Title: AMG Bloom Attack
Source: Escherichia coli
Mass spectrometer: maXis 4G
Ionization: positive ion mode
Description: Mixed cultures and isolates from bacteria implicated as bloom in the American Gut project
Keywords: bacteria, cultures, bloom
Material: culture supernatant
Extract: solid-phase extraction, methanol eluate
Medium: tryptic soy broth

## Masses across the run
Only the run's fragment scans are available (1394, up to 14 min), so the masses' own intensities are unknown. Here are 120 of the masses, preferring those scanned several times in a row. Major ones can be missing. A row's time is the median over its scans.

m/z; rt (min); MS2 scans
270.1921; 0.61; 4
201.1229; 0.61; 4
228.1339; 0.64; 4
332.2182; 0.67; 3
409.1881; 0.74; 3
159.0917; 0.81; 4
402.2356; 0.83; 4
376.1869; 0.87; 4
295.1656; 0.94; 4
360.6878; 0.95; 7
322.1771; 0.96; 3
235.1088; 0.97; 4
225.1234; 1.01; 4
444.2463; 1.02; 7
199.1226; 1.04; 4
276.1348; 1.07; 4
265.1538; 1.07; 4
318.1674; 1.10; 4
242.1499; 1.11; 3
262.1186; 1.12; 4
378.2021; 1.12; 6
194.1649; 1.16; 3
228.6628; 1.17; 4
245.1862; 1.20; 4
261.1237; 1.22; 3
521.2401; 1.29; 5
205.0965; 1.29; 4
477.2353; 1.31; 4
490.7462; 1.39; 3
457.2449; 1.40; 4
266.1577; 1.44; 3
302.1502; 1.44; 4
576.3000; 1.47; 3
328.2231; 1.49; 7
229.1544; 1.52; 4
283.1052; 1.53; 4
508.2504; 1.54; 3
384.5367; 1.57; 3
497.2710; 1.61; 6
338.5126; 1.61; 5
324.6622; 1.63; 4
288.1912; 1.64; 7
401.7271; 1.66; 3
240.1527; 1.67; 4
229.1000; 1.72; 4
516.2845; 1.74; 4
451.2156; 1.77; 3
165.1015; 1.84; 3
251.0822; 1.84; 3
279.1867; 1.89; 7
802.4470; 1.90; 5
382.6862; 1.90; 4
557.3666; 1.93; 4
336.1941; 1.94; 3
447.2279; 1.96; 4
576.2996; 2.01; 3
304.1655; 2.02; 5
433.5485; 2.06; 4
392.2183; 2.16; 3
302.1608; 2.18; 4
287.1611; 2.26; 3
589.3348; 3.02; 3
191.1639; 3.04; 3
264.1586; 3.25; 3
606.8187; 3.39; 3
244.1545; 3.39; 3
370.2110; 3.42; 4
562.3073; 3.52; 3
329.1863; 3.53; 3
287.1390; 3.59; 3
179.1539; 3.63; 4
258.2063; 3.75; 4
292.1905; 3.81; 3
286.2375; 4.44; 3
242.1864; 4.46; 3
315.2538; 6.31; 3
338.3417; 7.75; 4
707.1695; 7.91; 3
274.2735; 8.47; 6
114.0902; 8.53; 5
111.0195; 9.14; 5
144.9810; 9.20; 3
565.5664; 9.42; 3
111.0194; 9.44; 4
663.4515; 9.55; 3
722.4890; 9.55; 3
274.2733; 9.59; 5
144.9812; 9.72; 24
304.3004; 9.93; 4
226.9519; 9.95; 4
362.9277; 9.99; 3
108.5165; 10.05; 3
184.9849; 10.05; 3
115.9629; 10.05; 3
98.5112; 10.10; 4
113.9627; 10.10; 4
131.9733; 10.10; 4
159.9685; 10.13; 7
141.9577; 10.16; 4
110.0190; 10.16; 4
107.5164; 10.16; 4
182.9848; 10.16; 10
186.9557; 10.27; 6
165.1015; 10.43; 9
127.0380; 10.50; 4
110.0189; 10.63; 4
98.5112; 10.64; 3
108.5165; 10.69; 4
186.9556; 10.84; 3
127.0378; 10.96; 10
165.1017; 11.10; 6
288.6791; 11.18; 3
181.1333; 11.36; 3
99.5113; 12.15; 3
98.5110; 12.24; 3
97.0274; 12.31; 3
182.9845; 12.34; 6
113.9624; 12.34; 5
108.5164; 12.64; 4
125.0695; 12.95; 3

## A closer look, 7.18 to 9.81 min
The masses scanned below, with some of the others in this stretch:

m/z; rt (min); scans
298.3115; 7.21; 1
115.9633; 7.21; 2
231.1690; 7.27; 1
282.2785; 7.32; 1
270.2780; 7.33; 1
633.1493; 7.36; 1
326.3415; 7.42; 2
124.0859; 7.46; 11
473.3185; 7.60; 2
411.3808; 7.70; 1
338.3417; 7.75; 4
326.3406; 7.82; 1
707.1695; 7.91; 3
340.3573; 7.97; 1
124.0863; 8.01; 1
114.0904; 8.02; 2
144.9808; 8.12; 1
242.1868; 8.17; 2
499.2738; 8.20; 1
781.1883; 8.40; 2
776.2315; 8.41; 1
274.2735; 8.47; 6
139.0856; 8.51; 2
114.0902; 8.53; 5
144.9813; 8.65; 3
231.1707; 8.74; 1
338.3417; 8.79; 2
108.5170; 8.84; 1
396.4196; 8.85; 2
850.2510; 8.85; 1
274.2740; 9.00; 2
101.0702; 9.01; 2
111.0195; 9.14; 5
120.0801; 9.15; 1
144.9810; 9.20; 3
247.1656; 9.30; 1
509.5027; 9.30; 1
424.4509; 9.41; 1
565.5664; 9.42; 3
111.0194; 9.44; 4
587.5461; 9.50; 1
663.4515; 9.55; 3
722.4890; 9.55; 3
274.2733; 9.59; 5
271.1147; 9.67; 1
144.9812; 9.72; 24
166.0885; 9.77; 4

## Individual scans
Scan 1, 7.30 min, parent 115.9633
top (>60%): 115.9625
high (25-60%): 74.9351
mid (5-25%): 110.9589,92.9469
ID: Reads as inorganic or metal-containing ion. (p = 0.80)

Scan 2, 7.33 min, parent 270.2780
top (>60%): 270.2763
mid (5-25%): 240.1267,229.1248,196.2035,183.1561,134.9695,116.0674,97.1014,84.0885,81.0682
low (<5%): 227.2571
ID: Best ion formula, uncertain: C17H36NO+.

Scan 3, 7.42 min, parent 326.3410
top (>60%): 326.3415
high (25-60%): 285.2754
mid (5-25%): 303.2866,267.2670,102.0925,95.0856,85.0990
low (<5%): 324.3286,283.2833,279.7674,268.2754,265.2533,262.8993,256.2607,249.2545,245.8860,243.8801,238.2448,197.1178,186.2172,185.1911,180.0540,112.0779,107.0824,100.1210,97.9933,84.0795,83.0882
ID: Neutral losses: C3H9N to 267.2670. Small ions: 95.0856 C7H11+, 84.0795 C5H10N+.

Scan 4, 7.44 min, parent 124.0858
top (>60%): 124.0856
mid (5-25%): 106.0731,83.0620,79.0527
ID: Ion formula C6H10N3+; adduct and structure open. This scan alone may not settle the call.

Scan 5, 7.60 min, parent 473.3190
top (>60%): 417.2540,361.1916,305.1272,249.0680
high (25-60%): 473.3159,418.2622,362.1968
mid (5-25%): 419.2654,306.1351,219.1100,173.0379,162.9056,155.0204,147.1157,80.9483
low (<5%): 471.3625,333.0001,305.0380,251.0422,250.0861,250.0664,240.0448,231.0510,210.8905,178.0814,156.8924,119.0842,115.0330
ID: C29H46O3P+; most likely C29H45O3P as [M+H]+. No structure assigned. (p = 0.90).
Ranked candidates for C29H45O3P [M+H]+:
- CC(C)(C)c1ccc(OP(C)(=O)Oc2ccc(C(C)(C)C)cc2C(C)(C)C)c(C(C)(C)C)c1, p=25%
- bis(2,4-ditert-butylphenyl) methyl phosphite, COP(Oc1ccc(C(C)(C)C)cc1C(C)(C)C)Oc1ccc(C(C)(C)C)cc1C(C)(C)C, p=14%
- Cc1cc(C(C)(C)C)c(OP(O)Oc2ccc(C(C)(C)C)cc2C(C)(C)C)c(C(C)(C)C)c1, p=11%
- other, p=50%
Peaks:
- 473.3159 = C29H46O3P+ (precursor)
- 418.2622 = C25H39O3P+•
- 417.2540 = C25H38O3P+
- 362.1968 = C21H31O3P+•
- 361.1916 = C21H30O3P+
- 306.1351 = C17H23O3P+•
- 305.1272 = C17H22O3P+
- 147.1157 = C11H15+

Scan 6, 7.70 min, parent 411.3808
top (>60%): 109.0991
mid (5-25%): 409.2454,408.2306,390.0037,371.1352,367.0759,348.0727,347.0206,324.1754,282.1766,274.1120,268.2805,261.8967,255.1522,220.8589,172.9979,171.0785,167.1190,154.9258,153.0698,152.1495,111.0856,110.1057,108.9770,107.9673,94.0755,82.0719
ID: Ion formula C26H51O3+; adduct and structure open. This scan alone may not settle the call. Some main peaks are unassigned, so the spectrum may be mixed.

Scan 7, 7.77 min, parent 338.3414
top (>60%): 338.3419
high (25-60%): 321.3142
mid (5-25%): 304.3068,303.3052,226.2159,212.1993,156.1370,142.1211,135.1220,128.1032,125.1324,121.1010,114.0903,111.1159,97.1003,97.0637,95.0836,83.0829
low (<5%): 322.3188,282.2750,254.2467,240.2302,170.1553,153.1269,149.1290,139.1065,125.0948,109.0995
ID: A weak lead: FA 22:1 amide, C22H43NO, [M+H]+. (p = 0.55).
Peaks:
- 338.3419 = C22H44NO+ (precursor)
- 321.3142 = C22H41O+
- 254.2467 = C16H32NO+
- 240.2302 = C15H30NO+
- 226.2159 = C14H28NO+
- 212.1993 = C13H26NO+
- 156.1370 = C9H18NO+
- 153.1269 = C10H17O+
- 142.1211 = C8H16NO+
- 125.1324 = C9H17+
- 125.0948 = C8H13O+
- 121.1010 = C9H13+
- 114.0903 = C6H12NO+
- 111.1159 = C8H15+
- 109.0995 = C8H13+
- 97.1003 = C7H13+
- 97.0637 = C6H9O+

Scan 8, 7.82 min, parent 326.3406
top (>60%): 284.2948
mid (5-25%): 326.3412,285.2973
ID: Best ion formula, uncertain: C21H44NO+. This scan alone may not settle the call.

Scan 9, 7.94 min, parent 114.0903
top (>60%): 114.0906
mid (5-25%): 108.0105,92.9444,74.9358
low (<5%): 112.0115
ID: Best ion formula, uncertain: C6H12NO+.

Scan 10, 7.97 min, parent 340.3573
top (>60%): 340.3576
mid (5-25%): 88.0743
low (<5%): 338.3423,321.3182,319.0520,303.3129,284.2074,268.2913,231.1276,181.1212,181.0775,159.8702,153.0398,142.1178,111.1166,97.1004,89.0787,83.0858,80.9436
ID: Best ion formula, uncertain: C22H46NO+. (p = 0.84).
Ranked candidates for C22H45NO [M+H]+:
- Docosanamide, CCCCCCCCCCCCCCCCCCCCCC(N)=O, p=17%
- other, p=83%
Peaks:
- 340.3576 = C22H46NO+ (precursor)
- 111.1166 = C8H15+
- 97.1004 = C7H13+
- 88.0743 = C4H10NO+
- 83.0858 = C6H11+

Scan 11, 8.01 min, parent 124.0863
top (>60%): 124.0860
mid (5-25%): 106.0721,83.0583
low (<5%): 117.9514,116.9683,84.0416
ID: Best ion formula, uncertain: C6H10N3+. This scan alone may not settle the call.

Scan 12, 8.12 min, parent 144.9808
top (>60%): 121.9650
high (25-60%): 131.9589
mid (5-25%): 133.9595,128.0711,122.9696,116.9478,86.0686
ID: Reads as inorganic or metal-containing ion. (p = 0.80)

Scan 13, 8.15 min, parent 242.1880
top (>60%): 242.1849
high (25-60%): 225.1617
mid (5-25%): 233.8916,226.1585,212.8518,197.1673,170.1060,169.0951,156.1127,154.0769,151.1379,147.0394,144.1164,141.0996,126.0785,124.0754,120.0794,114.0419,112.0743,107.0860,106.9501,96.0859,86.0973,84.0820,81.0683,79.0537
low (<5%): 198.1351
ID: Small ions: 124.0754 C7H10NO+, 120.0794 C8H10N+, 79.0537 C6H7+. Possible markers: 120.0794 (phenylalanine immonium).

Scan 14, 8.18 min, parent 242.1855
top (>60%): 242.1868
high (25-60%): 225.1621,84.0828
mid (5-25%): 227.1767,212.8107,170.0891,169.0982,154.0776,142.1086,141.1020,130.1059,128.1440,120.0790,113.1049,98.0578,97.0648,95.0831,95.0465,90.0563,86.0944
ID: Small ions: 141.1020 C7H13N2O+, 97.0648 C6H9O+.

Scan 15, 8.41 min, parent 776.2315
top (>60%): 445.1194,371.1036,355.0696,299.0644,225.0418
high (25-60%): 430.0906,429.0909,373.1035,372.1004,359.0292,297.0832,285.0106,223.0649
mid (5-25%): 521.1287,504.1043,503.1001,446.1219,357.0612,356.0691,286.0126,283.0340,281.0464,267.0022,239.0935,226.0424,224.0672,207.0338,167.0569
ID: Reads as siloxane background ion. This scan alone may not settle the call. (p = 0.93)

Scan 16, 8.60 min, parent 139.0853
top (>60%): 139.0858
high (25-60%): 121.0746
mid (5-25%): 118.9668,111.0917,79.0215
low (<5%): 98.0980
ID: Neutral losses: H2O to 121.0746. Small ions: 121.0746 C7H9N2+, 111.0917 C6H11N2+.

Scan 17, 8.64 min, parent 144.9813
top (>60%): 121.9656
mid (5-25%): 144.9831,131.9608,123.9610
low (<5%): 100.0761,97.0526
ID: Reads as inorganic or metal-containing ion. (p = 0.80)

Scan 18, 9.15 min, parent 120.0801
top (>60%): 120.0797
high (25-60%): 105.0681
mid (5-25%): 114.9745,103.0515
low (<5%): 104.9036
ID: Ion formula C8H10N+; adduct and structure open.

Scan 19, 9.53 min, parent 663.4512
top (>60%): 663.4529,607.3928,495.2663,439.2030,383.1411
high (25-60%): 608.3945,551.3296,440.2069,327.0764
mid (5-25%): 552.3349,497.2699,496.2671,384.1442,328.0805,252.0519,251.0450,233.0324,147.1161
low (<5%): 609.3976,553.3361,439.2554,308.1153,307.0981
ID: Neutral formula C42H63O4P ([M+H]+); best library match Tris(2,4-di-tert-butylphenyl)phosphate, SMILES CC(C)(C)c1ccc(OP(=O)(Oc2ccc(C(C)(C)C)cc2C(C)(C)C)Oc2ccc(C(C)(C)C)cc2C(C)(C)C)c(C(C)(C)C)c1.
Peaks:
- 608.3945 = C38H57O4P+•
- 439.2030 = C26H32O4P+

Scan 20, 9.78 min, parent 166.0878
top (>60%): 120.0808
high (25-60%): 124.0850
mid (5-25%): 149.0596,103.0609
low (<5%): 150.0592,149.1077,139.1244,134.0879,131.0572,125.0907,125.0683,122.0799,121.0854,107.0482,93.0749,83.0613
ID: Neutral losses: CH2O2 to 120.0808. Small ions: 120.0808 C8H10N+. Possible markers: 120.0808 (phenylalanine immonium).

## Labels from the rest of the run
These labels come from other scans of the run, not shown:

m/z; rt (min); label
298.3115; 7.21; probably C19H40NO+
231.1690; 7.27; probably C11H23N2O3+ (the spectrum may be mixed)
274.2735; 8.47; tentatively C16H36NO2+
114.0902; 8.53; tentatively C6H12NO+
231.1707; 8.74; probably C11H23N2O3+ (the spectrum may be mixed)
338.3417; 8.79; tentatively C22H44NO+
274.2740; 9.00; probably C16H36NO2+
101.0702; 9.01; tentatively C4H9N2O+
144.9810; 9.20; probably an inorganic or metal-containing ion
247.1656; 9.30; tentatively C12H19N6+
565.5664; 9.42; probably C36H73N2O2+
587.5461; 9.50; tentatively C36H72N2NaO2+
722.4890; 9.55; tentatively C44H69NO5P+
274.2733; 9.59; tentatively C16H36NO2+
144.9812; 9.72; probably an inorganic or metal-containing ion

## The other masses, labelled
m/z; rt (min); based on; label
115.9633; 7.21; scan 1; probably an inorganic or metal-containing ion
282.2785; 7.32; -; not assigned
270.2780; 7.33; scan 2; tentatively C17H36NO+
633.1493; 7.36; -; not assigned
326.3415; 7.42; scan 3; not assigned
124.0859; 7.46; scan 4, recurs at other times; probably C6H10N3+ (perhaps background, or a peak's tail)
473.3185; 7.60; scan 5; probably C29H45O3P [M+H]+
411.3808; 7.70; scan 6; probably C26H51O3+ (the spectrum may be mixed)
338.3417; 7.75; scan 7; tentatively FA 22:1 amide, C22H43NO [M+H]+, usually a lab contaminant
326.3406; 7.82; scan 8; tentatively C21H44NO+
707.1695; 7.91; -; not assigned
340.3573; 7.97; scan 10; tentatively C22H46NO+
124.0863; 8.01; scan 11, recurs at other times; tentatively C6H10N3+ (perhaps background, or a peak's tail)
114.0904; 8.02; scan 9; tentatively C6H12NO+
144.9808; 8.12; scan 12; probably an inorganic or metal-containing ion
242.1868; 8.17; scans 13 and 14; not assigned
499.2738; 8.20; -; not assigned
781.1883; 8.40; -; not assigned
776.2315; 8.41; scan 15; probably a siloxane background ion
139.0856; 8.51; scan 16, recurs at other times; not assigned (perhaps background, or a peak's tail)
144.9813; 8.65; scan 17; probably an inorganic or metal-containing ion
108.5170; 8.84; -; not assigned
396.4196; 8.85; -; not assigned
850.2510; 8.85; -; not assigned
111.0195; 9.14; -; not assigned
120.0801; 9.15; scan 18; probably C8H10N+
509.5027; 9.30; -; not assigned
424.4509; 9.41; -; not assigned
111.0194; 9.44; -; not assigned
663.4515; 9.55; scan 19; putatively Tris(2,4-di-tert-butylphenyl)phosphate, C42H63O4P [M+H]+, usually a lab contaminant
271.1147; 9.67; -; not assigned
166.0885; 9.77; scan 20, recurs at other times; not assigned (perhaps background, or a peak's tail)